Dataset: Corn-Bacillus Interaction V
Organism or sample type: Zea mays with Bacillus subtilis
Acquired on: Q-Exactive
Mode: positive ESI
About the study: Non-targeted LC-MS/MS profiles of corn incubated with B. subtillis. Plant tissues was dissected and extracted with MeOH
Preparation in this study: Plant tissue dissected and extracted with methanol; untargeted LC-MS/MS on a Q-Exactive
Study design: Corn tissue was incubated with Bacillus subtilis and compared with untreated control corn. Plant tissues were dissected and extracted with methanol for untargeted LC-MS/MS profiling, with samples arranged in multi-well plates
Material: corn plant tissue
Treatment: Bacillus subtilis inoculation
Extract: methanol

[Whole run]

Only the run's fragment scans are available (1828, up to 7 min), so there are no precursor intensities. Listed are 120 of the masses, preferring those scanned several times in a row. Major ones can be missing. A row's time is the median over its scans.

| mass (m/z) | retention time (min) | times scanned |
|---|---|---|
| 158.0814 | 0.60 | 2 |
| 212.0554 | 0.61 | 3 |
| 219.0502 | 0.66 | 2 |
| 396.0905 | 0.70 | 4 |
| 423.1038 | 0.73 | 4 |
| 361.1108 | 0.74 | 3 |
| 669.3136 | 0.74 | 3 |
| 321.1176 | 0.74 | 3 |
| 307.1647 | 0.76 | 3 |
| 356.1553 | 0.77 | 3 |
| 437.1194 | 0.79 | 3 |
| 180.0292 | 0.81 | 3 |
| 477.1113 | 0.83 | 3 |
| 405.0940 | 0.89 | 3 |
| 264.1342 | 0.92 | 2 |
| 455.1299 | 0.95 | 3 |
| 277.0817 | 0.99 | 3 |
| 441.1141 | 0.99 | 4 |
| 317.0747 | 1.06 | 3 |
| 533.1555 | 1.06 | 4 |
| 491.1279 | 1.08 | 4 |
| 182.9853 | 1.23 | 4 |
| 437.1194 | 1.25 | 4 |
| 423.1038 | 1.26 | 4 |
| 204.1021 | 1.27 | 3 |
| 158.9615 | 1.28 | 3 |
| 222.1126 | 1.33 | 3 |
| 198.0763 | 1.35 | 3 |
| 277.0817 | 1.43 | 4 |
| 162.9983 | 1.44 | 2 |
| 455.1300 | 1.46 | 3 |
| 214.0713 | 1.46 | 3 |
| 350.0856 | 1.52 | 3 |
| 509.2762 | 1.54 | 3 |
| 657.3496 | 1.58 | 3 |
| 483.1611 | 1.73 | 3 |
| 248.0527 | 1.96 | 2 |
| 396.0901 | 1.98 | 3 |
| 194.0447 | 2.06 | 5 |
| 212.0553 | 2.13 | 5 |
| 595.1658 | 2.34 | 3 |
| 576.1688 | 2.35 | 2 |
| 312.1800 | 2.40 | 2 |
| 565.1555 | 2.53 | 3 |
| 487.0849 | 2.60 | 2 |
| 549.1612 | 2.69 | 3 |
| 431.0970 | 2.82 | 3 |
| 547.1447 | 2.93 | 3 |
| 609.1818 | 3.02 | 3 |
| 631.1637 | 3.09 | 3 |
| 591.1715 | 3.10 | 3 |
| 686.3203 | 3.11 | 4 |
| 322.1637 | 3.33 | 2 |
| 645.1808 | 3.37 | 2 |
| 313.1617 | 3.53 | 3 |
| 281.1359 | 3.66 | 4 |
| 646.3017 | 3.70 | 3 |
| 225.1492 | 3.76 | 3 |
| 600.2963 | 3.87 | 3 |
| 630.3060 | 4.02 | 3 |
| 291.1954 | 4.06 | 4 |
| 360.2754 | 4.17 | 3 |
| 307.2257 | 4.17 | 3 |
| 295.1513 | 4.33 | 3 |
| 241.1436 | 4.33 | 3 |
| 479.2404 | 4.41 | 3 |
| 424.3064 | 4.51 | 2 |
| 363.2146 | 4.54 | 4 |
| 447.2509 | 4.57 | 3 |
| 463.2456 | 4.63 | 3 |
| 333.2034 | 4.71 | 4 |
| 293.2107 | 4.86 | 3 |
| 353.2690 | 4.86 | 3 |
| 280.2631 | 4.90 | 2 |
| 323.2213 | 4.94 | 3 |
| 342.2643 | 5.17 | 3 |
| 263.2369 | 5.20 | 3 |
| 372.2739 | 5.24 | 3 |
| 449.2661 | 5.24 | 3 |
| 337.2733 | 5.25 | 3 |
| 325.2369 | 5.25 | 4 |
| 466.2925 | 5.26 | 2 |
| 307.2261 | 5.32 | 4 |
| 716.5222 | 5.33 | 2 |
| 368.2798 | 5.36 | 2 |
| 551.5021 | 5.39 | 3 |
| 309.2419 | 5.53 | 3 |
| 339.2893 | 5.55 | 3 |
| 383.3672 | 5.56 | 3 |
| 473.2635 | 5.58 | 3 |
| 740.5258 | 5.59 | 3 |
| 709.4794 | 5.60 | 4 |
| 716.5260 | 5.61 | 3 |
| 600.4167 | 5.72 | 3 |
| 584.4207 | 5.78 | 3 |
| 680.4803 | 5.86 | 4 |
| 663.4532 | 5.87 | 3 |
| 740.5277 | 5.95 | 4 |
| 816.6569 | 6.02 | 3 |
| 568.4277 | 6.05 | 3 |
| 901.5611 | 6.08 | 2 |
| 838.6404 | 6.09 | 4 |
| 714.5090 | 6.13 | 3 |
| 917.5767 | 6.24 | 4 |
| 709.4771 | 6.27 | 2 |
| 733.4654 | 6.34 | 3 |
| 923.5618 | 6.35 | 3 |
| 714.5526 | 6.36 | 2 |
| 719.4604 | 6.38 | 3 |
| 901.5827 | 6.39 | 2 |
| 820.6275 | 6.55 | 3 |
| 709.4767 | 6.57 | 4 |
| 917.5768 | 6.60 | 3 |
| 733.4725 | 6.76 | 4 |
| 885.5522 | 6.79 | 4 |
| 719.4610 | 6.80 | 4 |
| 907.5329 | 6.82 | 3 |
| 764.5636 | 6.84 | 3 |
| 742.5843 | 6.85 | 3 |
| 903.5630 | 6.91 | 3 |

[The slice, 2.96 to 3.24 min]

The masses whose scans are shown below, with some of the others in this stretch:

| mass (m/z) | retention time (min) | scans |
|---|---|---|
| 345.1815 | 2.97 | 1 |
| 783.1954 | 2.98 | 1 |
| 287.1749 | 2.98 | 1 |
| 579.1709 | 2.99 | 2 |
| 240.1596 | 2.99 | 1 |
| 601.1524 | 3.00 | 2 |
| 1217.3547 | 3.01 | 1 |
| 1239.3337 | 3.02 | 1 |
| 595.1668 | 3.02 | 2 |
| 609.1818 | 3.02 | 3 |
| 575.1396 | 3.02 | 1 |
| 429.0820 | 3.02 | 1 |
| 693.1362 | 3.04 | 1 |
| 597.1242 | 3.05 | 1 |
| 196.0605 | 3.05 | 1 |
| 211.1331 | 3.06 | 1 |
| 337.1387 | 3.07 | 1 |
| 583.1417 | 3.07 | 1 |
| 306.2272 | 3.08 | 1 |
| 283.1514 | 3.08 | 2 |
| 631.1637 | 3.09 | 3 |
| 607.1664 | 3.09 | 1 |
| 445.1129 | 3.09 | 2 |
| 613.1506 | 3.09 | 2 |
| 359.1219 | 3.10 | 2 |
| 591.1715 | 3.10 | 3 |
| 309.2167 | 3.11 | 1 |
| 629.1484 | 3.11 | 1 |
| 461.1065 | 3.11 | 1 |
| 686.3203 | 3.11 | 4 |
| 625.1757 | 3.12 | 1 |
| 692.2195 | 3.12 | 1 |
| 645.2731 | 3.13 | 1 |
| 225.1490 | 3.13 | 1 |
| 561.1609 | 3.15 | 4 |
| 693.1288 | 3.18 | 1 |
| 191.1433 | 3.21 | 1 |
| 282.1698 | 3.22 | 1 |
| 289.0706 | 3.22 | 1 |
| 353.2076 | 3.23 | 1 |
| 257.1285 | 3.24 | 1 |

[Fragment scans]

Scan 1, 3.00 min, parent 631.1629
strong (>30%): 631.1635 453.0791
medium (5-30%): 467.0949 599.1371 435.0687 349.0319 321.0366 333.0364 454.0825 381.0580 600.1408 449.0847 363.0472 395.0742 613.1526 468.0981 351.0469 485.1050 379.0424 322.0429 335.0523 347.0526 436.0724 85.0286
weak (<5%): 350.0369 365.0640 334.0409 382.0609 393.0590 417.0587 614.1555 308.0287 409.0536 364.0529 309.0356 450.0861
C28H32NaO15+; most likely C28H32O15 as [M+Na]+. No structure assigned. Estimated probability 0.98.
Peaks: m/z 85.0286 C4H5O2+; m/z 309.0356 C15H10NaO6+; m/z 321.0366 C16H10NaO6+; m/z 333.0364 C17H10NaO6+; m/z 335.0523 C17H12NaO6+; m/z 347.0526 C18H12NaO6+; m/z 349.0319 C17H10NaO7+; m/z 351.0469 C17H12NaO7+; m/z 363.0472 C18H12NaO7+; m/z 379.0424 C18H12NaO8+; m/z 381.0580 C18H14NaO8+; m/z 393.0590 C19H14NaO8+; m/z 409.0536 C19H14NaO9+; m/z 435.0687 C21H16NaO9+; m/z 449.0847 C22H18NaO9+; m/z 453.0791 C21H18NaO10+; m/z 467.0949 C22H20NaO10+; m/z 485.1050 C22H22NaO11+; m/z 599.1371 C27H28NaO14+; m/z 613.1526 C28H30NaO14+; m/z 631.1635 precursor

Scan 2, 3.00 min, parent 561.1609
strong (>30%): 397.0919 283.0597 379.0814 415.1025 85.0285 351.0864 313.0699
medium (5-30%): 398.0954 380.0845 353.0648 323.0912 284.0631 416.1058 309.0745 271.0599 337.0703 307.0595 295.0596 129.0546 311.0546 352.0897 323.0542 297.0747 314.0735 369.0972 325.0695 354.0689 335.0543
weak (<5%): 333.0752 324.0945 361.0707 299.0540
cassiaoccidentalin A, CC1OC(c2c(O)cc3oc(-c4ccc(O)cc4)cc(=O)c3c2O)C(OC2OC(C)C(O)C(O)C2O)C(=O)C1O or a close isomer (C27H28O13, [M+H]+). Estimated probability 0.92.
Chance of each structure for C27H28O13 [M+H]+: cassiaoccidentalin A, CC1OC(c2c(O)cc3oc(-c4ccc(O)cc4)cc(=O)c3c2O)C(OC2OC(C)C(O)C(O)C2O)C(=O)C1O 0.17; CC1OC(c2c(O)cc(O)c3c(=O)cc(-c4ccc(O)cc4)oc23)C(OC2OC(C)C(O)C(O)C2O)C(=O)C1O 0.04; other 0.79
Peaks: m/z 85.0285 C4H5O2+; m/z 129.0546 C6H9O3+; m/z 271.0599 C15H11O5+; m/z 283.0597 C16H11O5+; m/z 295.0596 C17H11O5+; m/z 297.0747 C17H13O5+; m/z 299.0540 C16H11O6+; m/z 307.0595 C18H11O5+; m/z 309.0745 C18H13O5+; m/z 311.0546 C17H11O6+; m/z 313.0699 C17H13O6+; m/z 323.0542 C18H11O6+; m/z 323.0912 C19H15O5+; m/z 325.0695 C18H13O6+; m/z 333.0752 C20H13O5+; m/z 335.0543 C19H11O6+; m/z 337.0703 C19H13O6+; m/z 351.0864 C20H15O6+; m/z 353.0648 C19H13O7+; m/z 369.0972 C20H17O7+; m/z 379.0814 C21H15O7+; m/z 397.0919 C21H17O8+; m/z 415.1025 C21H19O9+

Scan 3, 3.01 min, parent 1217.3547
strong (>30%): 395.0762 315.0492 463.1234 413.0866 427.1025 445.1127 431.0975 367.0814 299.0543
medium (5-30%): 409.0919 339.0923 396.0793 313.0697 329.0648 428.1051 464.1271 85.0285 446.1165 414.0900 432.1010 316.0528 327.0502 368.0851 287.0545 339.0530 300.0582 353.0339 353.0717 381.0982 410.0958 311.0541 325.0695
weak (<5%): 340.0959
Composition C56H65O30+; not identified further. Estimated probability 0.96.
Peaks: m/z 85.0285 C4H5O2+; m/z 287.0545 C15H11O6+; m/z 299.0543 C16H11O6+; m/z 311.0541 C17H11O6+; m/z 313.0697 C17H13O6+; m/z 315.0492 C16H11O7+; m/z 325.0695 C18H13O6+; m/z 327.0502 C17H11O7+; m/z 329.0648 C17H13O7+; m/z 339.0923 C12H19O11+; m/z 353.0339 C11H13O13+; m/z 353.0717 C12H17O12+; m/z 367.0814 C20H15O7+; m/z 381.0982 C21H17O7+; m/z 395.0762 C21H15O8+; m/z 409.0919 C22H17O8+; m/z 413.0866 C21H17O9+; m/z 427.1025 C22H19O9+; m/z 431.0975 C21H19O10+; m/z 445.1127 C22H21O10+; m/z 463.1234 C22H23O11+

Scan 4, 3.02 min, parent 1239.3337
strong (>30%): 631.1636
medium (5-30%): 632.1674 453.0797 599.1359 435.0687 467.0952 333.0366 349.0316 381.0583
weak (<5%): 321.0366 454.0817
Elutes with scan 1, and together they fit one molecule, C28H32O15, as [M+Na]+ there and [2M+Na]+ here. The ion is then C56H64NaO30+.

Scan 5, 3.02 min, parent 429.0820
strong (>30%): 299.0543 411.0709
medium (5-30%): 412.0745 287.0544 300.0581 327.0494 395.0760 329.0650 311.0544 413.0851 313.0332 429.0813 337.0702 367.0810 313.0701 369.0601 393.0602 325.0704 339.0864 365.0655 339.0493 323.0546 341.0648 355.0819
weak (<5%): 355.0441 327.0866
Composition C21H17O10+; not identified further. Estimated probability 1.00. Likely class: Flavonoids.
Peaks: m/z 287.0544 C15H11O6+; m/z 299.0543 C16H11O6+; m/z 311.0544 C17H11O6+; m/z 313.0332 C16H9O7+; m/z 313.0701 C17H13O6+; m/z 323.0546 C18H11O6+; m/z 325.0704 C18H13O6+; m/z 327.0494 C17H11O7+; m/z 327.0866 C18H15O6+; m/z 329.0650 C17H13O7+; m/z 337.0702 C19H13O6+; m/z 339.0493 C18H11O7+; m/z 339.0864 C19H15O6+; m/z 341.0648 C18H13O7+; m/z 355.0441 C18H11O8+; m/z 355.0819 C19H15O7+; m/z 365.0655 C20H13O7+; m/z 367.0810 C20H15O7+; m/z 369.0601 C19H13O8+; m/z 393.0602 C21H13O8+; m/z 411.0709 C21H15O9+; m/z 429.0813 precursor

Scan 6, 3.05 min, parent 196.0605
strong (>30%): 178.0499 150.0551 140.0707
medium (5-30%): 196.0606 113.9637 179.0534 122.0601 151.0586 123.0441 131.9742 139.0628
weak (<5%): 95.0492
C9H10NO4+; most likely C9H9NO4 as [M+H]+. No structure assigned. Estimated probability 0.98.
Chance of each structure for C9H9NO4 [M+H]+: 2-Hydroxy-7-methoxy-2H-1,4-benzoxazin-3(4H)-one, COc1ccc2c(c1)OC(O)C(=O)N2 0.42; other 0.58
Peaks: m/z 95.0492 C6H7O+; m/z 122.0601 C7H8NO+; m/z 123.0441 C7H7O2+; m/z 140.0707 C7H10NO2+; m/z 150.0551 C8H8NO2+; m/z 178.0499 C9H8NO3+; m/z 196.0606 precursor

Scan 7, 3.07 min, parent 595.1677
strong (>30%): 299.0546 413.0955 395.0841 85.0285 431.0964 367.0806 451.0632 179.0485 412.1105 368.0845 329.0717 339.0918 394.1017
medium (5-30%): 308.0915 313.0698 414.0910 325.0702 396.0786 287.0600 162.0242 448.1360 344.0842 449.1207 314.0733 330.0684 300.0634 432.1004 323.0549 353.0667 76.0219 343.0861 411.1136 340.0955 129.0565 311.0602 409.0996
Composition C27H31O15+; not identified further. Estimated probability 0.93.
Peaks: m/z 85.0285 C4H5O2+; m/z 179.0485 C13H7O+; m/z 287.0600 C8H15O11+; m/z 299.0546 C16H11O6+; m/z 300.0634 C16H12O6+•; m/z 311.0602 C10H15O11+; m/z 313.0698 C17H13O6+; m/z 323.0549 C18H11O6+; m/z 325.0702 C18H13O6+; m/z 329.0717 C10H17O12+; m/z 339.0918 C12H19O11+; m/z 343.0861 C11H19O12+; m/z 353.0667 C19H13O7+; m/z 367.0806 C20H15O7+; m/z 395.0841 C14H19O13+; m/z 409.0996 C15H21O13+; m/z 411.1136 C15H23O13+; m/z 431.0964 C21H19O10+; m/z 448.1360 C22H24O10+•; m/z 449.1207 C25H21O8+

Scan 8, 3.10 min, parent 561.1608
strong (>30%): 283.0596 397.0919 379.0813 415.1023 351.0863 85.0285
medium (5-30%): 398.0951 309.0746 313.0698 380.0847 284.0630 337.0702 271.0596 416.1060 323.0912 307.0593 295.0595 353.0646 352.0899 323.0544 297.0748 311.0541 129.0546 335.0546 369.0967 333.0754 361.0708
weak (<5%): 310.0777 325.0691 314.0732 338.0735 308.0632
cassiaoccidentalin A, CC1OC(c2c(O)cc3oc(-c4ccc(O)cc4)cc(=O)c3c2O)C(OC2OC(C)C(O)C(O)C2O)C(=O)C1O or a close isomer (C27H28O13, [M+H]+). Estimated probability 0.92. Likely class: Flavonoids.
Chance of each structure for C27H28O13 [M+H]+: cassiaoccidentalin A, CC1OC(c2c(O)cc3oc(-c4ccc(O)cc4)cc(=O)c3c2O)C(OC2OC(C)C(O)C(O)C2O)C(=O)C1O 0.17; CC1OC(c2c(O)cc(O)c3c(=O)cc(-c4ccc(O)cc4)oc23)C(OC2OC(C)C(O)C(O)C2O)C(=O)C1O 0.04; other 0.79
Peaks: m/z 85.0285 C4H5O2+; m/z 129.0546 C6H9O3+; m/z 271.0596 C15H11O5+; m/z 283.0596 C16H11O5+; m/z 295.0595 C17H11O5+; m/z 297.0748 C17H13O5+; m/z 307.0593 C18H11O5+; m/z 309.0746 C18H13O5+; m/z 311.0541 C17H11O6+; m/z 313.0698 C17H13O6+; m/z 323.0544 C18H11O6+; m/z 323.0912 C19H15O5+; m/z 325.0691 C18H13O6+; m/z 333.0754 C20H13O5+; m/z 335.0546 C19H11O6+; m/z 337.0702 C19H13O6+; m/z 351.0863 C20H15O6+; m/z 353.0646 C19H13O7+; m/z 369.0967 C20H17O7+; m/z 379.0813 C21H15O7+; m/z 397.0919 C21H17O8+; m/z 415.1023 C21H19O9+

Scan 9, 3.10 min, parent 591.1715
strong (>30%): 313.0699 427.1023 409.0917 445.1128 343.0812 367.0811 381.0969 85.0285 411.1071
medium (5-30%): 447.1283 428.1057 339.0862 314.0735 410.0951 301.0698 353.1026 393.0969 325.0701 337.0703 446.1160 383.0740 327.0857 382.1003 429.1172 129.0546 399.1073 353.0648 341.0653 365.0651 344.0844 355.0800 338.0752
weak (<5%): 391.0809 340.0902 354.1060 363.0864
C28H31O14+; most likely C28H30O14 as [M+H]+. No structure assigned. Estimated probability 0.97.
Chance of each structure for C28H30O14 [M+H]+: COc1cc(-c2cc(=O)c3c(O)c(C4OC(C)C(O)C(=O)C4OC4OC(C)C(O)C(O)C4O)c(O)cc3o2)ccc1O (in silico) 0.13; other 0.87
Peaks: m/z 85.0285 C4H5O2+; m/z 129.0546 C6H9O3+; m/z 301.0698 C16H13O6+; m/z 313.0699 C17H13O6+; m/z 325.0701 C18H13O6+; m/z 327.0857 C18H15O6+; m/z 337.0703 C19H13O6+; m/z 339.0862 C19H15O6+; m/z 341.0653 C18H13O7+; m/z 343.0812 C18H15O7+; m/z 353.0648 C19H13O7+; m/z 353.1026 C20H17O6+; m/z 355.0800 C19H15O7+; m/z 363.0864 C21H15O6+; m/z 365.0651 C20H13O7+; m/z 367.0811 C20H15O7+; m/z 381.0969 C21H17O7+; m/z 393.0969 C22H17O7+; m/z 399.1073 C21H19O8+; m/z 409.0917 C22H17O8+; m/z 411.1071 C22H19O8+; m/z 427.1023 C22H19O9+; m/z 429.1172 C22H21O9+; m/z 445.1128 C22H21O10+; m/z 447.1283 C22H23O10+

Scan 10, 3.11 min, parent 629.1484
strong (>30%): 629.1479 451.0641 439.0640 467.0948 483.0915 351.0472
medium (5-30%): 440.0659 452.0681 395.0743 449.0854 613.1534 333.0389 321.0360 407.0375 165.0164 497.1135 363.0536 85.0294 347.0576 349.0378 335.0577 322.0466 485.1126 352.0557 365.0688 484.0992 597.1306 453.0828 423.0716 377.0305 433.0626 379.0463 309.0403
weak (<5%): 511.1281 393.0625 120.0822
C28H30NaO15+; most likely C28H30O15 as [M+Na]+. No structure assigned. This ion alone may not settle the call. Estimated probability 0.79.
Peaks: m/z 85.0294 C4H5O2+; m/z 165.0164 C6H6NaO4+; m/z 309.0403 C17H9O6+; m/z 321.0360 C16H10NaO6+; m/z 322.0466 C18H10O6+•; m/z 335.0577 C10H16NaO11+; m/z 347.0576 C11H16NaO11+; m/z 349.0378 C10H14NaO12+; m/z 351.0472 C17H12NaO7+; m/z 352.0557 C17H13NaO7+•; m/z 363.0536 C11H16NaO12+; m/z 365.0688 C11H18NaO12+; m/z 407.0375 C19H12NaO9+; m/z 423.0716 C22H15O9+; m/z 433.0626 C16H17O14+; m/z 449.0854 C22H18NaO9+; m/z 451.0641 C21H16NaO10+; m/z 467.0948 C22H20NaO10+; m/z 629.1479 precursor

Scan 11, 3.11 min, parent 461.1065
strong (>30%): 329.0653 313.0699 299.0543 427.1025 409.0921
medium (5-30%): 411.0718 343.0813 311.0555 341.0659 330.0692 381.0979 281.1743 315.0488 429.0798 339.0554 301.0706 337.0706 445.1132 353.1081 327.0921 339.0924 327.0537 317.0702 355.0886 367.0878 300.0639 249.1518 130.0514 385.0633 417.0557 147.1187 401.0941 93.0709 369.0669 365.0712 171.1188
C22H21O11+; most likely C22H20O11 as [M+H]+. No structure assigned. Estimated probability 0.80.
Peaks: m/z 93.0709 C7H9+; m/z 299.0543 C16H11O6+; m/z 300.0639 C16H12O6+•; m/z 301.0706 C16H13O6+; m/z 311.0555 C17H11O6+; m/z 313.0699 C17H13O6+; m/z 315.0488 C16H11O7+; m/z 329.0653 C17H13O7+; m/z 337.0706 C19H13O6+; m/z 341.0659 C18H13O7+; m/z 343.0813 C18H15O7+; m/z 381.0979 C21H17O7+; m/z 411.0718 C21H15O9+; m/z 429.0798 C21H17O10+

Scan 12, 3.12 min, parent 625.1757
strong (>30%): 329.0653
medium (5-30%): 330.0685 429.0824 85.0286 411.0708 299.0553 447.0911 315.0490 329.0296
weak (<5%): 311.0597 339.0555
Composition C28H33O16+; not identified further. Estimated probability 1.00.
Peaks: m/z 85.0286 C4H5O2+; m/z 299.0553 C16H11O6+; m/z 311.0597 C10H15O11+; m/z 315.0490 C16H11O7+; m/z 329.0296 C16H9O8+; m/z 329.0653 C17H13O7+; m/z 339.0555 C11H15O12+; m/z 429.0824 C21H17O10+; m/z 447.0911 C21H19O11+

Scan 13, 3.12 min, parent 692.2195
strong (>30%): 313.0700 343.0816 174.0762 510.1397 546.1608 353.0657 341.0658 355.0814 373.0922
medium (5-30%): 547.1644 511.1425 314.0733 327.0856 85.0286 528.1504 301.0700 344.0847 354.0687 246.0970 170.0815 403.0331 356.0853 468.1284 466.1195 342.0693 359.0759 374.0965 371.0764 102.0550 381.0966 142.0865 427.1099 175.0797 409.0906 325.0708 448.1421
C32H38NO16+; most likely C32H37NO16 as [M+H]+. No structure assigned. Estimated probability 0.81.
Peaks: m/z 85.0286 C4H5O2+; m/z 102.0550 C4H8NO2+; m/z 142.0865 C7H12NO2+; m/z 170.0815 C8H12NO3+; m/z 174.0762 C7H12NO4+; m/z 246.0970 C10H16NO6+; m/z 301.0700 C16H13O6+; m/z 313.0700 C17H13O6+; m/z 325.0708 C18H13O6+; m/z 327.0856 C18H15O6+; m/z 341.0658 C18H13O7+; m/z 343.0816 C18H15O7+; m/z 353.0657 C19H13O7+; m/z 355.0814 C19H15O7+; m/z 359.0759 C18H15O8+; m/z 371.0764 C19H15O8+; m/z 373.0922 C19H17O8+; m/z 381.0966 C21H17O7+; m/z 409.0906 C22H17O8+; m/z 427.1099 C15H23O14+; m/z 466.1195 C17H24NO14+; m/z 468.1284 C24H22NO9+; m/z 510.1397 C26H24NO10+; m/z 528.1504 C26H26NO11+; m/z 546.1608 C26H28NO12+

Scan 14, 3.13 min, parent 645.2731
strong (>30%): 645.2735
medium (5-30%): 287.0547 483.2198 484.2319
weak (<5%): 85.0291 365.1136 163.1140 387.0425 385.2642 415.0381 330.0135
C28H46NaO15+; most likely C28H46O15 as [M+Na]+. No structure assigned. This ion alone may not settle the call. Estimated probability 0.88.
Peaks: m/z 85.0291 C4H5O2+; m/z 287.0547 C15H11O6+; m/z 387.0425 C11H15O15+; m/z 483.2198 C22H36NaO10+; m/z 484.2319 C24H36O10+•; m/z 645.2735 precursor

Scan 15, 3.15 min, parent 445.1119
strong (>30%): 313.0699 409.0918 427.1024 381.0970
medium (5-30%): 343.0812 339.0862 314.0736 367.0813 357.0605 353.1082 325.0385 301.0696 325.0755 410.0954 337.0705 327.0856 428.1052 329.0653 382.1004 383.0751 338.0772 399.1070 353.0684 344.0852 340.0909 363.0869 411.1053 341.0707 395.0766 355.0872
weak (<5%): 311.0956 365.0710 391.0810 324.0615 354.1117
C22H21O10+; most likely C22H20O10 as [M+H]+. No structure assigned. Estimated probability 0.75. Likely class: Flavonoids.
Peaks: m/z 301.0696 C16H13O6+; m/z 313.0699 C17H13O6+; m/z 327.0856 C18H15O6+; m/z 329.0653 C17H13O7+; m/z 337.0705 C19H13O6+; m/z 339.0862 C19H15O6+; m/z 343.0812 C18H15O7+; m/z 357.0605 C18H13O8+; m/z 363.0869 C21H15O6+; m/z 367.0813 C20H15O7+; m/z 381.0970 C21H17O7+; m/z 383.0751 C20H15O8+; m/z 391.0810 C22H15O7+; m/z 395.0766 C21H15O8+; m/z 399.1070 C21H19O8+; m/z 409.0918 C22H17O8+; m/z 427.1024 C22H19O9+

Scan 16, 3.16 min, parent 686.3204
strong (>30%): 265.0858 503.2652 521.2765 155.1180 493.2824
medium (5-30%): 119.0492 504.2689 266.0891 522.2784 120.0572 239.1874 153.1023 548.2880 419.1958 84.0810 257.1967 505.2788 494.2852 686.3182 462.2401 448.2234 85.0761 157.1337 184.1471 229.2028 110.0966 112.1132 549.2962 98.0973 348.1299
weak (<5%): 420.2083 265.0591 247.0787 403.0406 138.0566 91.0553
Fragments with one fitting formula: 157.1337 C8H17N2O+, 155.1180 C8H15N2O+, 153.1023 C8H13N2O+, 110.0966 C7H12N+, 98.0973 C6H12N+, 85.0761 C4H9N2+, 84.0810 C5H10N+.

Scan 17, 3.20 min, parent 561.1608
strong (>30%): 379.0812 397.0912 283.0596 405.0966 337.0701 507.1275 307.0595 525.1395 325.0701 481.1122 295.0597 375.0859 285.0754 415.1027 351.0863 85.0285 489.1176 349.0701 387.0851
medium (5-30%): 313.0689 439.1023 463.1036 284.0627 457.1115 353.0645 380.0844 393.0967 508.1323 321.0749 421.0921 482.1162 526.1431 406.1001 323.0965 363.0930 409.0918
[M+H]+ of C27H28O13; probably cassiaoccidentalin A, CC1OC(c2c(O)cc3oc(-c4ccc(O)cc4)cc(=O)c3c2O)C(OC2OC(C)C(O)C(O)C2O)C(=O)C1O or a near isomer. Estimated probability 0.72. Likely class: Flavonoids.
Peaks: m/z 85.0285 C4H5O2+; m/z 283.0596 C16H11O5+; m/z 285.0754 C16H13O5+; m/z 295.0597 C17H11O5+; m/z 307.0595 C18H11O5+; m/z 321.0749 C19H13O5+; m/z 323.0965 C12H19O10+; m/z 325.0701 C18H13O6+; m/z 337.0701 C19H13O6+; m/z 349.0701 C20H13O6+; m/z 351.0863 C20H15O6+; m/z 353.0645 C19H13O7+; m/z 363.0930 C14H19O11+; m/z 379.0812 C21H15O7+; m/z 393.0967 C22H17O7+; m/z 397.0912 C21H17O8+; m/z 409.0918 C22H17O8+; m/z 415.1027 C21H19O9+; m/z 439.1023 C23H19O9+; m/z 457.1115 C23H21O10+; m/z 463.1036 C25H19O9+; m/z 481.1122 C25H21O10+; m/z 489.1176 C27H21O9+; m/z 507.1275 C27H23O10+; m/z 525.1395 C27H25O11+

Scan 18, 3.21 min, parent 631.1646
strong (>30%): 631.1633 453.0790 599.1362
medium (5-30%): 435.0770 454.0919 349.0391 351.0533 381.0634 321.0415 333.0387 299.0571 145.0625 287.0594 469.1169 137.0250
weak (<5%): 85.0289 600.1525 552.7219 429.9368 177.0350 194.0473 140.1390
C28H32NaO15+; most likely C28H32O15 as [M+Na]+. No structure assigned. Estimated probability 0.91.
Peaks: m/z 85.0289 C4H5O2+; m/z 145.0625 C8H10NaO+; m/z 287.0594 C8H15O11+; m/z 299.0571 C7H16NaO11+; m/z 321.0415 C9H14NaO11+; m/z 351.0533 C10H16NaO12+; m/z 381.0634 C11H18NaO13+; m/z 435.0770 C16H19O14+; m/z 453.0790 C21H18NaO10+; m/z 599.1362 C27H28NaO14+; m/z 631.1633 precursor

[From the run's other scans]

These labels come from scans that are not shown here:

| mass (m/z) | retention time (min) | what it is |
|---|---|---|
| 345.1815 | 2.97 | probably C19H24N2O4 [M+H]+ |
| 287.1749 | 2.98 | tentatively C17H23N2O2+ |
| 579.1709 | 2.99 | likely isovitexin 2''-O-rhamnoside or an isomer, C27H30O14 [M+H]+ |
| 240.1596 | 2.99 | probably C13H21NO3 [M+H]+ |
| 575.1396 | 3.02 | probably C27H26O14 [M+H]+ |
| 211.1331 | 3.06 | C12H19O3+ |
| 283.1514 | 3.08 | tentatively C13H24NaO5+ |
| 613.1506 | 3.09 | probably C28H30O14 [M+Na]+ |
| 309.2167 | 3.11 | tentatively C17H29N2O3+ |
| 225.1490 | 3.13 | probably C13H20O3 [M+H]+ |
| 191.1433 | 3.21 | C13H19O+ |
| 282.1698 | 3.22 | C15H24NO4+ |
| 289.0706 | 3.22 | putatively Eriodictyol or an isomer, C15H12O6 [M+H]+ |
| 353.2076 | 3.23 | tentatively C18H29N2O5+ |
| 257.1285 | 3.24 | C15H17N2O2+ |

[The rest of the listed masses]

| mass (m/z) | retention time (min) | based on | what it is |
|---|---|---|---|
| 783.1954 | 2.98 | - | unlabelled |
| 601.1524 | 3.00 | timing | probably [M+Na]+ of the molecule that gives 579.1709 (likely isovitexin 2''-O-rhamnoside or an isomer) |
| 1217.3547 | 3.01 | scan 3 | C56H65O30+ |
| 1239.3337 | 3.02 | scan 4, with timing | probably [2M+Na]+ of the molecule that gives 631.1637 (C28H32O15) |
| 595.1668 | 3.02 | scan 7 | C27H31O15+ |
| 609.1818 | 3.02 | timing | probably [M+H]+ of the molecule that gives 631.1637 (C28H32O15) |
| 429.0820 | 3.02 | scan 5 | C21H17O10+ |
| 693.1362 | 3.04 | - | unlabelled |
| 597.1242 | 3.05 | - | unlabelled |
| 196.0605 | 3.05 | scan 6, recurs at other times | probably C9H9NO4 [M+H]+ (perhaps background, or a peak's tail) |
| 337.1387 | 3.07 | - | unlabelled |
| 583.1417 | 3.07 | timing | probably [M+Na]+ of the molecule that gives 561.1609 (cassiaoccidentalin A or an isomer) |
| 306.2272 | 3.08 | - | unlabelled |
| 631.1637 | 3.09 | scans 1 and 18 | probably C28H32O15 [M+Na]+ |
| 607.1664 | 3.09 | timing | probably [M+H]+ of the molecule that gives 629.1484 (C28H30O15) |
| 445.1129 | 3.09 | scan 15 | probably C22H20O10 [M+H]+ |
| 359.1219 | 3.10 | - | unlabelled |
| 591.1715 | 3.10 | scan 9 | probably C28H30O14 [M+H]+ |
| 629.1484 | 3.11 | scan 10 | probably C28H30O15 [M+Na]+ |
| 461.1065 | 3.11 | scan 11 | probably C22H20O11 [M+H]+ |
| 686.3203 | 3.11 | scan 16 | unlabelled |
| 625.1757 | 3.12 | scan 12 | C28H33O16+ |
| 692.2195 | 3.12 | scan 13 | probably C32H37NO16 [M+H]+ |
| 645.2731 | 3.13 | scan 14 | probably C28H46O15 [M+Na]+ |
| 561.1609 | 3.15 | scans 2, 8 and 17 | cassiaoccidentalin A or an isomer, C27H28O13 [M+H]+ |
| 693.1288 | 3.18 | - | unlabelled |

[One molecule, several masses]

- At 2.99 min, 2 masses probably come from one molecule, likely isovitexin 2''-O-rhamnoside or an isomer (C27H30O14): 579.1709 [M+H]+ and 601.1524 [M+Na]+.
- At 3.09 min, 3 masses probably come from one molecule, C28H32O15: 631.1637 [M+Na]+, 609.1818 [M+H]+ and 1239.3337 [2M+Na]+.
- At 3.11 min, 2 masses probably come from one molecule, C28H30O15: 629.1484 [M+Na]+ and 607.1664 [M+H]+.
- At 3.15 min, 2 masses probably come from one molecule, cassiaoccidentalin A or an isomer (C27H28O13): 561.1609 [M+H]+ and 583.1417 [M+Na]+.